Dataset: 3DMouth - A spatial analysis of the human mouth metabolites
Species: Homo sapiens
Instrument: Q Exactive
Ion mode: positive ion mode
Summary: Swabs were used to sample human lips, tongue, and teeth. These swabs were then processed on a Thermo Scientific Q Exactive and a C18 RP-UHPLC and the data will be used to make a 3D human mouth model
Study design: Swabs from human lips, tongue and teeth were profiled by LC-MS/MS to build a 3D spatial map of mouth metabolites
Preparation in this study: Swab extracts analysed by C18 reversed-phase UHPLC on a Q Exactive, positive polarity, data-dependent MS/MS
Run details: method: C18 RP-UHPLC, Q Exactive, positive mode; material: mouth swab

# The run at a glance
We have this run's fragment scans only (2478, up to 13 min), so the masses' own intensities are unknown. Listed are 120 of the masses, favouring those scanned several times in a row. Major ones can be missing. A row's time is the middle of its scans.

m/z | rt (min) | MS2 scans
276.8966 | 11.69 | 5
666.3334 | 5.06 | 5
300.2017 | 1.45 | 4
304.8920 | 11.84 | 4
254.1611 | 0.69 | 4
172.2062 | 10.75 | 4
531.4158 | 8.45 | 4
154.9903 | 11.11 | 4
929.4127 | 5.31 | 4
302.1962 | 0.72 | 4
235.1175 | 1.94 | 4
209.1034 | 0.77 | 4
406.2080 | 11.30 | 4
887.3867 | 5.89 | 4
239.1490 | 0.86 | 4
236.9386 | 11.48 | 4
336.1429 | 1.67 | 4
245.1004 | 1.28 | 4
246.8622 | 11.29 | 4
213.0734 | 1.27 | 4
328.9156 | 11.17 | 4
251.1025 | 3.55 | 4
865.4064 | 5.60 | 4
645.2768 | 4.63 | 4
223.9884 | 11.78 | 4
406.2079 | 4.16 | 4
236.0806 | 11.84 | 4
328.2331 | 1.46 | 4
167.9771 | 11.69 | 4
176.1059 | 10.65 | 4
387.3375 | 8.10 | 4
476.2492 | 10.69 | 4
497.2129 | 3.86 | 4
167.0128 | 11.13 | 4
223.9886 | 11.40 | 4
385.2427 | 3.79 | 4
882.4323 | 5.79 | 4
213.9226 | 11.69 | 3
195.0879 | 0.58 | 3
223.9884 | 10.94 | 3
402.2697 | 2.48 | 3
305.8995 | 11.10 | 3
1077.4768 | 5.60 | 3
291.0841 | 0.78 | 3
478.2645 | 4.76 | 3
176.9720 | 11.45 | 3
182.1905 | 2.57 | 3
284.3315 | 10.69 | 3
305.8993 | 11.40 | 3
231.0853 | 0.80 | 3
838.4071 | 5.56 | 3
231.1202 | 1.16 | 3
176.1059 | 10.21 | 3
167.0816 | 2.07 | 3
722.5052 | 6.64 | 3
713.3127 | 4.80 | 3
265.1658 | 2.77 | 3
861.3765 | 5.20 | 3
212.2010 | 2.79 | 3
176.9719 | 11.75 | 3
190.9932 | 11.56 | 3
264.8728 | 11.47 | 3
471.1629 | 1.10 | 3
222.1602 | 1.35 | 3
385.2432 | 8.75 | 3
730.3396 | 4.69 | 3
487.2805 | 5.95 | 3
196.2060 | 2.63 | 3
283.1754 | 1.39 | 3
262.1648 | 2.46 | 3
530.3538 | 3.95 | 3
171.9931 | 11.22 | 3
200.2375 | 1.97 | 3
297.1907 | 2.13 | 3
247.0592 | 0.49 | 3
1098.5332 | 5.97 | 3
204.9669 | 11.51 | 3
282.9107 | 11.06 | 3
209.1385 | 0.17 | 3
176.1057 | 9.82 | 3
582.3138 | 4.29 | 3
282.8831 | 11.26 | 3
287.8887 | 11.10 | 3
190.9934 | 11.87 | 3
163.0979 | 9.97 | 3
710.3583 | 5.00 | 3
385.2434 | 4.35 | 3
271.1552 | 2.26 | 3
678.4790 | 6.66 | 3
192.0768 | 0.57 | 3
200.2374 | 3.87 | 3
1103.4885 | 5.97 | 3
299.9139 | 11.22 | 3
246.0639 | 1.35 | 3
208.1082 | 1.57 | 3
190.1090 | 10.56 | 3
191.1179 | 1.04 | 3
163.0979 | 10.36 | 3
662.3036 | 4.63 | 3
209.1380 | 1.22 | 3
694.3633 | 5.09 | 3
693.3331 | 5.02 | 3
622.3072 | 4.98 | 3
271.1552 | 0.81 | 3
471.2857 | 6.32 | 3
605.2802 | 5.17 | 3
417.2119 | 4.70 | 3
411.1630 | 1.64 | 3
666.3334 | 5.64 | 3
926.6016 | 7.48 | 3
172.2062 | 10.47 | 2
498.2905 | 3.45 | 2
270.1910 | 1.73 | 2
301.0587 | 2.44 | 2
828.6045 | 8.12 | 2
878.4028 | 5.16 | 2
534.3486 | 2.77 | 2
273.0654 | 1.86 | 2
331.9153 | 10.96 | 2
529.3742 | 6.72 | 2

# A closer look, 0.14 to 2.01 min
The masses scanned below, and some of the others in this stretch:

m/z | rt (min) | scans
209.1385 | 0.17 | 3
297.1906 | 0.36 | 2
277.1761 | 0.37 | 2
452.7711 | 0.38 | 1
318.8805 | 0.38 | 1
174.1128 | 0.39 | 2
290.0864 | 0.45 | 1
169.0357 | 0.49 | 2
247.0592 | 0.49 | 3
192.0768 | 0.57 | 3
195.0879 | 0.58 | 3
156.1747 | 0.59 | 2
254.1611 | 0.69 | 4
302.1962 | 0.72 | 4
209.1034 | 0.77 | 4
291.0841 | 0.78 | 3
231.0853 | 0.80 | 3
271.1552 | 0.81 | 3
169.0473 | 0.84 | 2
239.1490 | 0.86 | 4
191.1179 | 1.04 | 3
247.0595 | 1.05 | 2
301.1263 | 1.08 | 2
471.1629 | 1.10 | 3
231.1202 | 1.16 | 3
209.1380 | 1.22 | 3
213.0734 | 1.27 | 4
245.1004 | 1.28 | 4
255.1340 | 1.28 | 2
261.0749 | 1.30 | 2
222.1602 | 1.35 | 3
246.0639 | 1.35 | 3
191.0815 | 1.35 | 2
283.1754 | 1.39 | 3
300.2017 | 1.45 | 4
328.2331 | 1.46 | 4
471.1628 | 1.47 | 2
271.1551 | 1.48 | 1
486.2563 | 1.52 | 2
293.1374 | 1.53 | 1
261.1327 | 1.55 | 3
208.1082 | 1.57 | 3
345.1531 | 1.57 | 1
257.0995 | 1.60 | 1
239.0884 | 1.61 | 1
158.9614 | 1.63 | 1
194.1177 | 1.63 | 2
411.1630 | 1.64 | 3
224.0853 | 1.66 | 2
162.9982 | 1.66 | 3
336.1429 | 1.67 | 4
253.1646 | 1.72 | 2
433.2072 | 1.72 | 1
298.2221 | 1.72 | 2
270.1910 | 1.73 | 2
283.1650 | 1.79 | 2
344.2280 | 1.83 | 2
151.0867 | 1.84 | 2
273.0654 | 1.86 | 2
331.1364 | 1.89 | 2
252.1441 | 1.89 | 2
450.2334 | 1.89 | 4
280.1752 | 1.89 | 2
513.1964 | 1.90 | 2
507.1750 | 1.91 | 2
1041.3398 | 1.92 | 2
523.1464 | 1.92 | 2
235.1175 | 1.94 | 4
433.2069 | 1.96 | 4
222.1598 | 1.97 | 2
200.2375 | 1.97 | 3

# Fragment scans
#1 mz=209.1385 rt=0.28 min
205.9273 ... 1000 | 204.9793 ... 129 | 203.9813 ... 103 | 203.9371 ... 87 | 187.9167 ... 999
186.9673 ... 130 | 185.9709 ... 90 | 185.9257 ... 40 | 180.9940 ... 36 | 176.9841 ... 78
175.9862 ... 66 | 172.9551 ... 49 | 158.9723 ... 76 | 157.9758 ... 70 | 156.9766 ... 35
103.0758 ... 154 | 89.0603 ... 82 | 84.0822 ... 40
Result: The ion is C9H21O5+. Some main peaks are unassigned, so the spectrum may be mixed.

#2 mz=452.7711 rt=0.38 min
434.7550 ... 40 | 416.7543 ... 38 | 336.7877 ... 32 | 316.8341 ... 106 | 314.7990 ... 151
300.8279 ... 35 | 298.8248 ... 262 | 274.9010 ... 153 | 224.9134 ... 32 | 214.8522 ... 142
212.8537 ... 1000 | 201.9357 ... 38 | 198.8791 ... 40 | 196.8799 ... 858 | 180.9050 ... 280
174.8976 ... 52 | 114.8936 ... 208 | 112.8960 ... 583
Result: Reads as inorganic or metal-containing ion.

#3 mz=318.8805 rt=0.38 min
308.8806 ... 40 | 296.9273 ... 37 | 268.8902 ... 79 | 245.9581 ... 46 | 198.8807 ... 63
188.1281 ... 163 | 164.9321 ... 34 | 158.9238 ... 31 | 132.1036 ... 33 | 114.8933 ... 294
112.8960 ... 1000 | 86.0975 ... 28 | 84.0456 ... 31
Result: Reads as inorganic or metal-containing ion.

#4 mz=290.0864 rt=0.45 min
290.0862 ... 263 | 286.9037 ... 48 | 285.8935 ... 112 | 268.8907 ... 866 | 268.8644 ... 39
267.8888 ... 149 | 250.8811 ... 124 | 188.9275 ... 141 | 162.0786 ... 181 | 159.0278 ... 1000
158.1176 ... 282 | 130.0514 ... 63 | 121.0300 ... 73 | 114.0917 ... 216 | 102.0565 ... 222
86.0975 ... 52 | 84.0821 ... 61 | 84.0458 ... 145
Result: The ion is C10H13N5NaO4+. Another ion of the same compound would help confirm this.
Fragment ions: 290.0862 = C10H13N5NaO4+ (precursor) | 162.0786 = C7H8N5+ | 159.0278 = C5H4N4NaO+ | 130.0514 = C5H8NO3+ | 121.0300 = C7H5O2+ | 114.0917 = C6H12NO+ | 102.0565 = C4H8NO2+ | 84.0821 = C5H10N+ | 84.0458 = C4H6NO+

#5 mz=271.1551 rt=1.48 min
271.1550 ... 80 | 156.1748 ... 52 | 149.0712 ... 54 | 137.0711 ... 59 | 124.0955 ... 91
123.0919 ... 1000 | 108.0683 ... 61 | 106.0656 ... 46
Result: Best ion formula, uncertain: C15H19N4O+.
Candidates for C15H18N4O [M+H]+, with the chance of each: 1,3-bis(5-amino-2-methylphenyl)urea, Cc1ccc(N)cc1NC(=O)Nc1cc(N)ccc1C 0.45 | 1,3-bis(3-amino-4-methylphenyl)urea, Cc1ccc(NC(=O)Nc2ccc(C)c(N)c2)cc1N 0.05 | 1,3-bis(3-amino-2-methylphenyl)urea, Cc1c(N)cccc1NC(=O)Nc1cccc(N)c1C 0.03 | something else 0.47
Fragment ions: 271.1550 = C15H19N4O+ (precursor) | 149.0712 = C8H9N2O+ | 137.0711 = C7H9N2O+ | 123.0919 = C7H11N2+ | 106.0656 = C7H8N+

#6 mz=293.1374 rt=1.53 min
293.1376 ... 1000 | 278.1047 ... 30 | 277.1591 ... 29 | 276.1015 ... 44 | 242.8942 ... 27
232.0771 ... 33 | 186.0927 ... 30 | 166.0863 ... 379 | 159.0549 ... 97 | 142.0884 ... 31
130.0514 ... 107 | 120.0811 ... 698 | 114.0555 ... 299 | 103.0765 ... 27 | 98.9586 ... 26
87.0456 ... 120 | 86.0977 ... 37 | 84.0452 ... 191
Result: C15H18N4NaO+; most likely C15H18N4O as [M+Na]+. No structure assigned. Another ion of the same compound would help confirm this.
Fragment ions: 293.1376 = C15H18N4NaO+ (precursor) | 186.0927 = C12H12NO+ | 159.0549 = C9H7N2O+ | 120.0811 = C8H10N+ | 86.0977 = C5H12N+ | 84.0452 = C4H6NO+

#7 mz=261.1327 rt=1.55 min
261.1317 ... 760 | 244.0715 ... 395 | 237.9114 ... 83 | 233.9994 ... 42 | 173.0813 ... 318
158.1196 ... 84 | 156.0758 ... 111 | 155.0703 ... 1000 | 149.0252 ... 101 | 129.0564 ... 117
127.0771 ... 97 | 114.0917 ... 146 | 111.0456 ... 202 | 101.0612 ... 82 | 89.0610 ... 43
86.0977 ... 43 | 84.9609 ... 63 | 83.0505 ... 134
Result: Probably not a sample metabolite as such: magnesium adduct ion, MgC12H19N3O2+.

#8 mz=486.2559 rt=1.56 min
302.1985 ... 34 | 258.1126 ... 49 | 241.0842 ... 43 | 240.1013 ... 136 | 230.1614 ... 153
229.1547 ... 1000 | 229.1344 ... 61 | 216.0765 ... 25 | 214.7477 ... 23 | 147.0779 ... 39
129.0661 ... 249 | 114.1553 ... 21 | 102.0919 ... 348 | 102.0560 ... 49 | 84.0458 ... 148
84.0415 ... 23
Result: C21H36N5O8+; most likely C21H35N5O8 as [M+H]+. No structure assigned.
Candidates for C21H35N5O8 [M+H]+, with the chance of each: CCC(C)C(NC(=O)C1CCCN1C(=O)C(CCC(N)=O)NC(=O)C(N)CCC(=O)O)C(=O)O (in silico) 0.05 | CC(C)CC(NC(=O)C1CCCN1C(=O)C(CCC(N)=O)NC(=O)C(N)CCC(=O)O)C(=O)O (in silico) 0.05 | something else 0.90
Fragment ions: 258.1126 = C15H16NO3+ | 241.0842 = C10H13N2O5+ | 230.1614 = C9H20N5O2+ | 229.1547 = C11H21N2O3+ | 229.1344 = C14H17N2O+ | 129.0661 = C5H9N2O2+ | 102.0919 = C5H12NO+ | 102.0560 = C4H8NO2+ | 84.0458 = C4H6NO+

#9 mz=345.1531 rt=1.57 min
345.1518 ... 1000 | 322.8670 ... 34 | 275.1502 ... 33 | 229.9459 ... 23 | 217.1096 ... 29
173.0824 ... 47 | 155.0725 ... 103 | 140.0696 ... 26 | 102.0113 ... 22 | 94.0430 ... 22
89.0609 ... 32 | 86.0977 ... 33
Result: Fragments with one fitting formula: 89.0609 C4H9O2+, 86.0977 C5H12N+.

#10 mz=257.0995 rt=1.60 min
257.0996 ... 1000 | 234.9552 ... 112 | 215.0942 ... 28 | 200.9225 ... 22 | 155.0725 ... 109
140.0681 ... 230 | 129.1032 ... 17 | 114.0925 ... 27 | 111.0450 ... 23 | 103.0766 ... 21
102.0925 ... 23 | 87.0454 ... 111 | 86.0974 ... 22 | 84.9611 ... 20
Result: The ion is C10H18NaO6+. Another ion of the same compound would help confirm this.

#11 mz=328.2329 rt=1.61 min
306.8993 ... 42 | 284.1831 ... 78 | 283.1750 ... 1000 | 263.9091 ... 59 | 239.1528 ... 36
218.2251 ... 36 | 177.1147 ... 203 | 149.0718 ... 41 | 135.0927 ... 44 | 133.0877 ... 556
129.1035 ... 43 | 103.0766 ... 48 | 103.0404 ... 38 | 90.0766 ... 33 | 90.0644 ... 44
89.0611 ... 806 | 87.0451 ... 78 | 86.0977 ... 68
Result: Best ion formula, uncertain: C14H34NO7+. Likely class: Organooxygen compounds.
Fragment ions: 283.1750 = C12H27O7+ (C2H7N lost) | 103.0766 = C5H11O2+ | 89.0611 = C4H9O2+ | 87.0451 = C4H7O2+

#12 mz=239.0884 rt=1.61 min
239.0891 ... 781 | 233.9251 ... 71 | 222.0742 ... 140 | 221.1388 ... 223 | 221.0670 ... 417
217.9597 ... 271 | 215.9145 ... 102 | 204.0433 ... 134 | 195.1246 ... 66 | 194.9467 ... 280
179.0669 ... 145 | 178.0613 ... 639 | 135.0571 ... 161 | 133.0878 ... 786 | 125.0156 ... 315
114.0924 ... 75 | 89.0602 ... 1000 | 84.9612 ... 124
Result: Tentatively Lactone G (AA-DEG), O=C1CCCCC(=O)OCCOCCO1 (C10H16O5, [M+Na]+). Another ion of the same compound would help confirm this.
Fragment ions: 239.0891 = C10H16NaO5+ (precursor) | 89.0602 = C4H9O2+

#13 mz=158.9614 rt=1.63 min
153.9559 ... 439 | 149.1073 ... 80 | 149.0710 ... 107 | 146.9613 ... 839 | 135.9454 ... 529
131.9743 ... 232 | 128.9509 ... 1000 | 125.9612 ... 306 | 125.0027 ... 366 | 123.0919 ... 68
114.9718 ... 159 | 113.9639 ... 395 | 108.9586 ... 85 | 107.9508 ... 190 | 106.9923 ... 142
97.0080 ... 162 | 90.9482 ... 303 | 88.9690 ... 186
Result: Reads as salt cluster ion.

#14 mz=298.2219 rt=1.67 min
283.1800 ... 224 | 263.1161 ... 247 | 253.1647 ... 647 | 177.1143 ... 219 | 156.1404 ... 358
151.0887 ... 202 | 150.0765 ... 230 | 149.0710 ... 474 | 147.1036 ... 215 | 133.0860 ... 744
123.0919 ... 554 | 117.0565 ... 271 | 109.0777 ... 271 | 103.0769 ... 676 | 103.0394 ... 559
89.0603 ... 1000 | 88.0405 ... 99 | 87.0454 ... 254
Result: Best ion formula, uncertain: C13H32NO6+.
Fragment ions: 253.1647 = C11H25O6+ (C2H7N lost) | 103.0769 = C5H11O2+ | 103.0394 = C4H7O3+ | 89.0603 = C4H9O2+ | 87.0454 = C4H7O2+

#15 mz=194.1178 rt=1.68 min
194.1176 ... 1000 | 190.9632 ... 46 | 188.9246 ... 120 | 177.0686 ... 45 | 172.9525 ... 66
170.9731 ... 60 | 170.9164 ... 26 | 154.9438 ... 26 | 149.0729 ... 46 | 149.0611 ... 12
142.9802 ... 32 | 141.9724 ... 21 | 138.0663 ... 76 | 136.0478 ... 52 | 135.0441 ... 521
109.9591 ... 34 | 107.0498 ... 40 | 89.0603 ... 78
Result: The ion is C11H16NO2+. A better scan would help confirm this.
Fragment ions: 194.1176 = C11H16NO2+ (precursor) | 135.0441 = C8H7O2+ (C3H9N lost) | 107.0498 = C7H7O+ (C4H9NO lost)

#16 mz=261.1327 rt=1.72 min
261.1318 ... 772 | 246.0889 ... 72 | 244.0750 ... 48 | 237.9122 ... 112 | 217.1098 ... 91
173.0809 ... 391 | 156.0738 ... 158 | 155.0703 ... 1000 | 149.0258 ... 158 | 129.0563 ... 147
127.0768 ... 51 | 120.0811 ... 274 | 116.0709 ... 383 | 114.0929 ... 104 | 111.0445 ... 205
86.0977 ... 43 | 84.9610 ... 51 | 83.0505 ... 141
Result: Fragments with one fitting formula: 127.0768 C7H11O2+, 120.0811 C8H10N+, 116.0709 C5H10NO2+, 114.0929 C6H12NO+, 83.0505 C5H7O+.

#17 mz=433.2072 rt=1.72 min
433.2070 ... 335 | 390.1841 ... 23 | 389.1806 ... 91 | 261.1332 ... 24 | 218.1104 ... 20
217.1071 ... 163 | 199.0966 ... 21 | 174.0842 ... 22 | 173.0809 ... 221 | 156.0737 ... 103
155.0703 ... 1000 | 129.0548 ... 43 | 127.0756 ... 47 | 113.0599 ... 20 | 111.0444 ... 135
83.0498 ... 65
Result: Tentatively 1,4,7,14,17,20-hexaoxacyclohexacosane-8,13,21,26-tetrone, O=C1CCCCC(=O)OCCOCCOC(=O)CCCCC(=O)OCCOCCO1 (C20H32O10, [M+H]+).
Candidates for C20H32O10 [M+H]+, with the chance of each: 1,4,7,14,17,20-hexaoxacyclohexacosane-8,13,21,26-tetrone, O=C1CCCCC(=O)OCCOCCOC(=O)CCCCC(=O)OCCOCCO1 0.67 | something else 0.33
Fragment ions: 433.2070 = C20H33O10+ (precursor) | 389.1806 = C18H29O9+ (C2H4O lost) | 217.1071 = C10H17O5+ | 129.0548 = C6H9O3+ | 127.0756 = C7H11O2+ | 111.0444 = C6H7O2+ | 83.0498 = C5H7O+

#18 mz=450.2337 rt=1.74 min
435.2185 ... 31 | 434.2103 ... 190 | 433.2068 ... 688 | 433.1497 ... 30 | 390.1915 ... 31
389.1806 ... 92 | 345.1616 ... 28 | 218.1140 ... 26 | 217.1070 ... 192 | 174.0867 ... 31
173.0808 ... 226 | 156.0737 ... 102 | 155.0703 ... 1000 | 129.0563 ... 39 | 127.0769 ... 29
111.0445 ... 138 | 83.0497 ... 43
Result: [M+NH4]+ of C20H32O10, probably 1,4,7,14,17,20-hexaoxacyclohexacosane-8,13,21,26-tetrone, O=C1CCCCC(=O)OCCOCCOC(=O)CCCCC(=O)OCCOCCO1. Likely class: Carboxylic acids and derivatives.
Candidates for C20H32O10 [M+NH4]+, with the chance of each: 1,4,7,14,17,20-hexaoxacyclohexacosane-8,13,21,26-tetrone, O=C1CCCCC(=O)OCCOCCOC(=O)CCCCC(=O)OCCOCCO1 0.74 | something else 0.26
Fragment ions: 433.2068 = C20H33O10+ (NH3 lost) | 389.1806 = C18H29O9+ (C2H7NO lost) | 217.1070 = C10H17O5+ | 111.0445 = C6H7O2+ | 83.0497 = C5H7O+

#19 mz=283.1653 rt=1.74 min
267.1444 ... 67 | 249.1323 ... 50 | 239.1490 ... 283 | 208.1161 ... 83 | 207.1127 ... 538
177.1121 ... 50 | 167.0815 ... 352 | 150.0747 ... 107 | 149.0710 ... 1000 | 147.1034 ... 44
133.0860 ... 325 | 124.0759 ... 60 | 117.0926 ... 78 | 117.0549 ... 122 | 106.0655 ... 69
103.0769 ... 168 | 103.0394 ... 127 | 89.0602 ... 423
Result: Best ion formula, uncertain: C14H23N2O4+.
Fragment ions: 207.1127 = C11H15N2O2+ (C3H8O2 lost) | 167.0815 = C8H11N2O2+ | 149.0710 = C8H9N2O+ | 147.1034 = C7H15O3+ | 124.0759 = C7H10NO+ | 117.0926 = C6H13O2+ | 117.0549 = C5H9O3+ | 106.0655 = C7H8N+ | 103.0769 = C5H11O2+ | 103.0394 = C4H7O3+

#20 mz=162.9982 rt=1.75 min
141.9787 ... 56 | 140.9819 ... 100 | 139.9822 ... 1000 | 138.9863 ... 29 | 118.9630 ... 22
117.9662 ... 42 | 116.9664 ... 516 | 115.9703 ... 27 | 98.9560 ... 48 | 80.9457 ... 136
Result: Reads as inorganic or metal-containing ion.

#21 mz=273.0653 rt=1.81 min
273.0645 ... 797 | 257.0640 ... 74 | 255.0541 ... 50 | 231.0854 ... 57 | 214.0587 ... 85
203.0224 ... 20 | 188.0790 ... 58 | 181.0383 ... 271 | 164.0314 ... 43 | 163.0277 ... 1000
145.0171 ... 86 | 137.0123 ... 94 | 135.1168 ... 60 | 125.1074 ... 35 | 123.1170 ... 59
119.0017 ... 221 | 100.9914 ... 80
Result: Formula candidates: C9H13N4O4S+, score 0.51. The first would be C9H12N4O4S as [M+H]+.

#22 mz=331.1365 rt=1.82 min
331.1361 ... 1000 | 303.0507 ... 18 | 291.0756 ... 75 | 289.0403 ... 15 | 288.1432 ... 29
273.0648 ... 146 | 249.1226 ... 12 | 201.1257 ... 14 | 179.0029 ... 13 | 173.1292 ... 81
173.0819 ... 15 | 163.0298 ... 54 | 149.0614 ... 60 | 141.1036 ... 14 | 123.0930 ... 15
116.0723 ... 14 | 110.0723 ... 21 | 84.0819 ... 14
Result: The ion is C13H24NaO8+. Another ion of the same compound would help confirm this.

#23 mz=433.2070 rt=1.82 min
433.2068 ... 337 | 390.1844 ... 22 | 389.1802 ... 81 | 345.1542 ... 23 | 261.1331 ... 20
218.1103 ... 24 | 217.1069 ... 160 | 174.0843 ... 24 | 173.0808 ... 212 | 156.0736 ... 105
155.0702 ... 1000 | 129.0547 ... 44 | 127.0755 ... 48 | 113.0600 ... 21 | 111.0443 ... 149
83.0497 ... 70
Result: Tentatively 1,4,7,14,17,20-hexaoxacyclohexacosane-8,13,21,26-tetrone, O=C1CCCCC(=O)OCCOCCOC(=O)CCCCC(=O)OCCOCCO1 (C20H32O10, [M+H]+). Likely class: Carboxylic acids and derivatives.
Candidates for C20H32O10 [M+H]+, with the chance of each: 1,4,7,14,17,20-hexaoxacyclohexacosane-8,13,21,26-tetrone, O=C1CCCCC(=O)OCCOCCOC(=O)CCCCC(=O)OCCOCCO1 0.67 | something else 0.33
Fragment ions: 433.2068 = C20H33O10+ (precursor) | 389.1802 = C18H29O9+ (C2H4O lost) | 217.1069 = C10H17O5+ | 129.0547 = C6H9O3+ | 127.0755 = C7H11O2+ | 111.0443 = C6H7O2+ | 83.0497 = C5H7O+

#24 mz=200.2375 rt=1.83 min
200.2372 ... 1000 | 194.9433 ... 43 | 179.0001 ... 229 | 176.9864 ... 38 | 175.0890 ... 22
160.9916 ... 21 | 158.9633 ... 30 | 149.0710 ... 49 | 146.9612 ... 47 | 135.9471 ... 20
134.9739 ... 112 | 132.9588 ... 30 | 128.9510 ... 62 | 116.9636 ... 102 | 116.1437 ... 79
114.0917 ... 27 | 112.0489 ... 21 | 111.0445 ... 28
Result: Best ion formula, uncertain: C13H30N+.

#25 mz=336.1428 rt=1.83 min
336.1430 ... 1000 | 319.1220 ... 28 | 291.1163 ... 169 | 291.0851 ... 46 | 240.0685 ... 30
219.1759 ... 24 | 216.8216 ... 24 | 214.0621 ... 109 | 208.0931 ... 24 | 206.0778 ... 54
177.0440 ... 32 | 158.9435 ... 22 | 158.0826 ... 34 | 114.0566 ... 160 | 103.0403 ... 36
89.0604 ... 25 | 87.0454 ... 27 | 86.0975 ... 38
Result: Best ion formula, uncertain: C16H19N5NaO2+. A better scan would help confirm this.
Fragment ions: 336.1430 = C16H19N5NaO2+ (precursor) | 291.0851 = C14H12N4NaO2+ (C2H7N lost) | 114.0566 = C5H8NO2+ | 87.0454 = C4H7O2+ | 86.0975 = C5H12N+

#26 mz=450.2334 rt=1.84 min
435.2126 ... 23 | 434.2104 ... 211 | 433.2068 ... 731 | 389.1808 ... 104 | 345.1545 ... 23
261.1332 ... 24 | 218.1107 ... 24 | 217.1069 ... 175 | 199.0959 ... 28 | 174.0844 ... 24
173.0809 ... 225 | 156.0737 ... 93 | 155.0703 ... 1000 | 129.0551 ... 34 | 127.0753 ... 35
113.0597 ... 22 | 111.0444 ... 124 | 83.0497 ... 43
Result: [M+NH4]+ of C20H32O10, probably 1,4,7,14,17,20-hexaoxacyclohexacosane-8,13,21,26-tetrone, O=C1CCCCC(=O)OCCOCCOC(=O)CCCCC(=O)OCCOCCO1.
Candidates for C20H32O10 [M+NH4]+, with the chance of each: 1,4,7,14,17,20-hexaoxacyclohexacosane-8,13,21,26-tetrone, O=C1CCCCC(=O)OCCOCCOC(=O)CCCCC(=O)OCCOCCO1 0.74 | something else 0.26
Fragment ions: 433.2068 = C20H33O10+ (NH3 lost) | 389.1808 = C18H29O9+ (C2H7NO lost) | 217.1069 = C10H17O5+ | 111.0444 = C6H7O2+ | 83.0497 = C5H7O+

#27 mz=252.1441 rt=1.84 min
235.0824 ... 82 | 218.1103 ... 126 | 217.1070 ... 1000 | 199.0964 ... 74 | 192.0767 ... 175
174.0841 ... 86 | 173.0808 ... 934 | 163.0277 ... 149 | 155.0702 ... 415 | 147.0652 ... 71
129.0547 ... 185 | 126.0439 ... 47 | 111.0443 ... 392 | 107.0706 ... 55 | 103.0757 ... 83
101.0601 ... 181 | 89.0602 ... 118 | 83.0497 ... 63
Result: Tentatively 6-[2-(2-hydroxyethoxy)ethoxy]-6-oxohexanoic acid, O=C(O)CCCCC(=O)OCCOCCO or a related isomer (C10H18O6, [M+NH4]+).
Candidates for C10H18O6 [M+NH4]+, with the chance of each: 6-[2-(2-hydroxyethoxy)ethoxy]-6-oxohexanoic acid, O=C(O)CCCCC(=O)OCCOCCO 0.41 | bis(2-hydroxyethyl) hexanedioate, O=C(CCCCC(=O)OCCO)OCCO 0.22 | bis(2-hydroxyethyl) 3-methylpentanedioate, CC(CC(=O)OCCO)CC(=O)OCCO 0.04 | something else 0.33
Fragment ions: 217.1070 = C10H17O5+ (H2O + NH3 lost) | 199.0964 = C10H15O4+ (2 H2O + NH3 lost) | 147.0652 = C6H11O4+ | 129.0547 = C6H9O3+ | 111.0443 = C6H7O2+ | 107.0706 = C4H11O3+ | 103.0757 = C5H11O2+ | 101.0601 = C5H9O2+ | 89.0602 = C4H9O2+ | 83.0497 = C5H7O+

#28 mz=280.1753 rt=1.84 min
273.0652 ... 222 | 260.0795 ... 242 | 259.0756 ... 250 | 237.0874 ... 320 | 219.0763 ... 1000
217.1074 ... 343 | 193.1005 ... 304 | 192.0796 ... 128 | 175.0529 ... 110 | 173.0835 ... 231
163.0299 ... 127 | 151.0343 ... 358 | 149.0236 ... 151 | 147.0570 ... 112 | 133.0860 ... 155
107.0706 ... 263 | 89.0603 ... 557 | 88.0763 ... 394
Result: Best ion formula, uncertain: C12H26NO6+. A better scan would help confirm this. Some main peaks are unassigned, so the spectrum may be mixed.

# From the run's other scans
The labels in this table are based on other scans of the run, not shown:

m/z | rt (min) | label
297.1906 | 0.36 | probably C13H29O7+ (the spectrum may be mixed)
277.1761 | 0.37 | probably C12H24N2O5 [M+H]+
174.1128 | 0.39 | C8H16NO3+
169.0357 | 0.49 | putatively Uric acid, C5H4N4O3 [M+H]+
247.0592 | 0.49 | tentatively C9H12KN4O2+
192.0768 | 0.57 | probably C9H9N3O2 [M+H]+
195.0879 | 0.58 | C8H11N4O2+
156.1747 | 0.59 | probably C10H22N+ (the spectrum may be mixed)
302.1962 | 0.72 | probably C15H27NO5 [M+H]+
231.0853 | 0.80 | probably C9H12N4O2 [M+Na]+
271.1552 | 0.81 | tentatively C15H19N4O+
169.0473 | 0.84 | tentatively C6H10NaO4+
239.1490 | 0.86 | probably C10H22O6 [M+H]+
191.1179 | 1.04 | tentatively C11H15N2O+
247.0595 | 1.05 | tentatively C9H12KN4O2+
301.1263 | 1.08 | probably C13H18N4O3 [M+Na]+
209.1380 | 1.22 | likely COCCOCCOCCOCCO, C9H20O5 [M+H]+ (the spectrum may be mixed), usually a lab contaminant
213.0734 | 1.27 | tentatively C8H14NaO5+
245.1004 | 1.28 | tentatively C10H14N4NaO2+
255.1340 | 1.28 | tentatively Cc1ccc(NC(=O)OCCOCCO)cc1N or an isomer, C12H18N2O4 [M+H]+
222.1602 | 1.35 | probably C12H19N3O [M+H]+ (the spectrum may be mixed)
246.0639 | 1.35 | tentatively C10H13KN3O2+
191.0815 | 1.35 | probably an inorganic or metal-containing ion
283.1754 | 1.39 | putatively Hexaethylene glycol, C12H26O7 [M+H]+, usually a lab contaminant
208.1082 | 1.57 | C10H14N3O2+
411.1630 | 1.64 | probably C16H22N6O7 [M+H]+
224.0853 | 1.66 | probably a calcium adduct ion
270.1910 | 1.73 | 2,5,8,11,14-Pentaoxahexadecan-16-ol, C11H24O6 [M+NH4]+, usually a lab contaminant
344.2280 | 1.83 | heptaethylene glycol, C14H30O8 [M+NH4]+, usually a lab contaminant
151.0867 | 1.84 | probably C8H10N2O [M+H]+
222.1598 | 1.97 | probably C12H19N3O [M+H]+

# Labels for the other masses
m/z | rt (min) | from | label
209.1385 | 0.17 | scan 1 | probably C9H21O5+ (the spectrum may be mixed)
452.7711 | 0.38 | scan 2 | probably an inorganic or metal-containing ion
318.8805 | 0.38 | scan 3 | probably an inorganic or metal-containing ion
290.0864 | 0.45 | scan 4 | probably C10H13N5NaO4+
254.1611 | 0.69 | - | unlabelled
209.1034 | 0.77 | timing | probably [M+H]+ of the molecule that gives 231.0853 (C9H12N4O2)
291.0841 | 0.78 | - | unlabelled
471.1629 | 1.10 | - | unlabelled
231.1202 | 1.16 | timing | probably [M+Na]+ of the molecule that gives 209.1380 (likely COCCOCCOCCOCCO), usually a lab contaminant
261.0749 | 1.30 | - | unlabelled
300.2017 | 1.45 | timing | probably [M+NH4]+ of the molecule that gives 283.1754 (putatively Hexaethylene glycol), usually a lab contaminant
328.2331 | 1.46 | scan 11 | tentatively C14H34NO7+, in a PEG-type series, so probably a contaminant
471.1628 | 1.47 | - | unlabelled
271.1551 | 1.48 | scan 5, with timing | probably [M+H]+ of the molecule that gives 293.1374 (C15H18N4O)
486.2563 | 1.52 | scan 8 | probably C21H35N5O8 [M+H]+
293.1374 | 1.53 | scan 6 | probably C15H18N4O [M+Na]+
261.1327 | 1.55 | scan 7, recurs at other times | probably a magnesium adduct ion (perhaps background, or a peak's tail)
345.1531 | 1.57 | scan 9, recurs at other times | unlabelled (perhaps background, or a peak's tail)
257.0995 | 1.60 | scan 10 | probably C10H18NaO6+
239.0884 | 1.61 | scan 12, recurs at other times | tentatively Lactone G (AA-DEG), C10H16O5 [M+Na]+, usually a lab contaminant (perhaps background, or a peak's tail)
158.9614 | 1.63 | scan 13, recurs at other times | probably a salt cluster ion (perhaps background, or a peak's tail)
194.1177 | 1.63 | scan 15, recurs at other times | probably C11H16NO2+ (perhaps background, or a peak's tail)
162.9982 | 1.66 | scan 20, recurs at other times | probably an inorganic or metal-containing ion (perhaps background, or a peak's tail)
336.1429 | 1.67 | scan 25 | tentatively C16H19N5NaO2+
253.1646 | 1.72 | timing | probably [M+H]+ of the molecule that gives 270.1910 (2,5,8,11,14-Pentaoxahexadecan-16-ol), usually a lab contaminant
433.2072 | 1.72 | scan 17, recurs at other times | tentatively 1,4,7,14,17,20-hexaoxacyclohexacosane-8,13,21,26-tetrone, C20H32O10 [M+H]+, usually a lab contaminant (perhaps background, or a peak's tail)
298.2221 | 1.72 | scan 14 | tentatively C13H32NO6+, in a PEG-type series, so probably a contaminant
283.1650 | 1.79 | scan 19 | tentatively C14H23N2O4+
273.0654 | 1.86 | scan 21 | unlabelled
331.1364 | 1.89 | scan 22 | probably C13H24NaO8+
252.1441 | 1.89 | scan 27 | tentatively 6-[2-(2-hydroxyethoxy)ethoxy]-6-oxohexanoic acid or an isomer, C10H18O6 [M+NH4]+, usually a lab contaminant
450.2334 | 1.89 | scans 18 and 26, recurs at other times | likely 1,4,7,14,17,20-hexaoxacyclohexacosane-8,13,21,26-tetrone, C20H32O10 [M+NH4]+, usually a lab contaminant (perhaps background, or a peak's tail)
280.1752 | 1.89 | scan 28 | tentatively C12H26NO6+ (the spectrum may be mixed)
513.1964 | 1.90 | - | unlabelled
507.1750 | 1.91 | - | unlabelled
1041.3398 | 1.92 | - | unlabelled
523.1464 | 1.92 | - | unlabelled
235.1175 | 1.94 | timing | probably [M+H]+ of the molecule that gives 252.1441 (C10H18O6), usually a lab contaminant
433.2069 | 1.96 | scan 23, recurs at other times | tentatively 1,4,7,14,17,20-hexaoxacyclohexacosane-8,13,21,26-tetrone, C20H32O10 [M+H]+, usually a lab contaminant (perhaps background, or a peak's tail)
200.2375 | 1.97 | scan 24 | tentatively C13H30N+

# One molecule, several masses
- At 0.80 min, 2 masses probably come from one molecule, C9H12N4O2: 231.0853 [M+Na]+ and 209.1034 [M+H]+.
- At 1.22 min, 2 masses probably come from one molecule, likely COCCOCCOCCOCCO (C9H20O5), usually a lab contaminant: 209.1380 [M+H]+ and 231.1202 [M+Na]+.
- At 1.39 min, 2 masses probably come from one molecule, putatively Hexaethylene glycol (C12H26O7), usually a lab contaminant: 283.1754 [M+H]+ and 300.2017 [M+NH4]+.
- At 1.53 min, 2 masses probably come from one molecule, C15H18N4O: 293.1374 [M+Na]+ and 271.1551 [M+H]+.
- At 1.73 min, 2 masses probably come from one molecule, 2,5,8,11,14-Pentaoxahexadecan-16-ol (C11H24O6), usually a lab contaminant: 270.1910 [M+NH4]+ and 253.1646 [M+H]+.
- At 1.89 min, 2 masses probably come from one molecule, tentatively 6-[2-(2-hydroxyethoxy)ethoxy]-6-oxohexanoic acid or an isomer (C10H18O6), usually a lab contaminant: 252.1441 [M+NH4]+ and 235.1175 [M+H]+.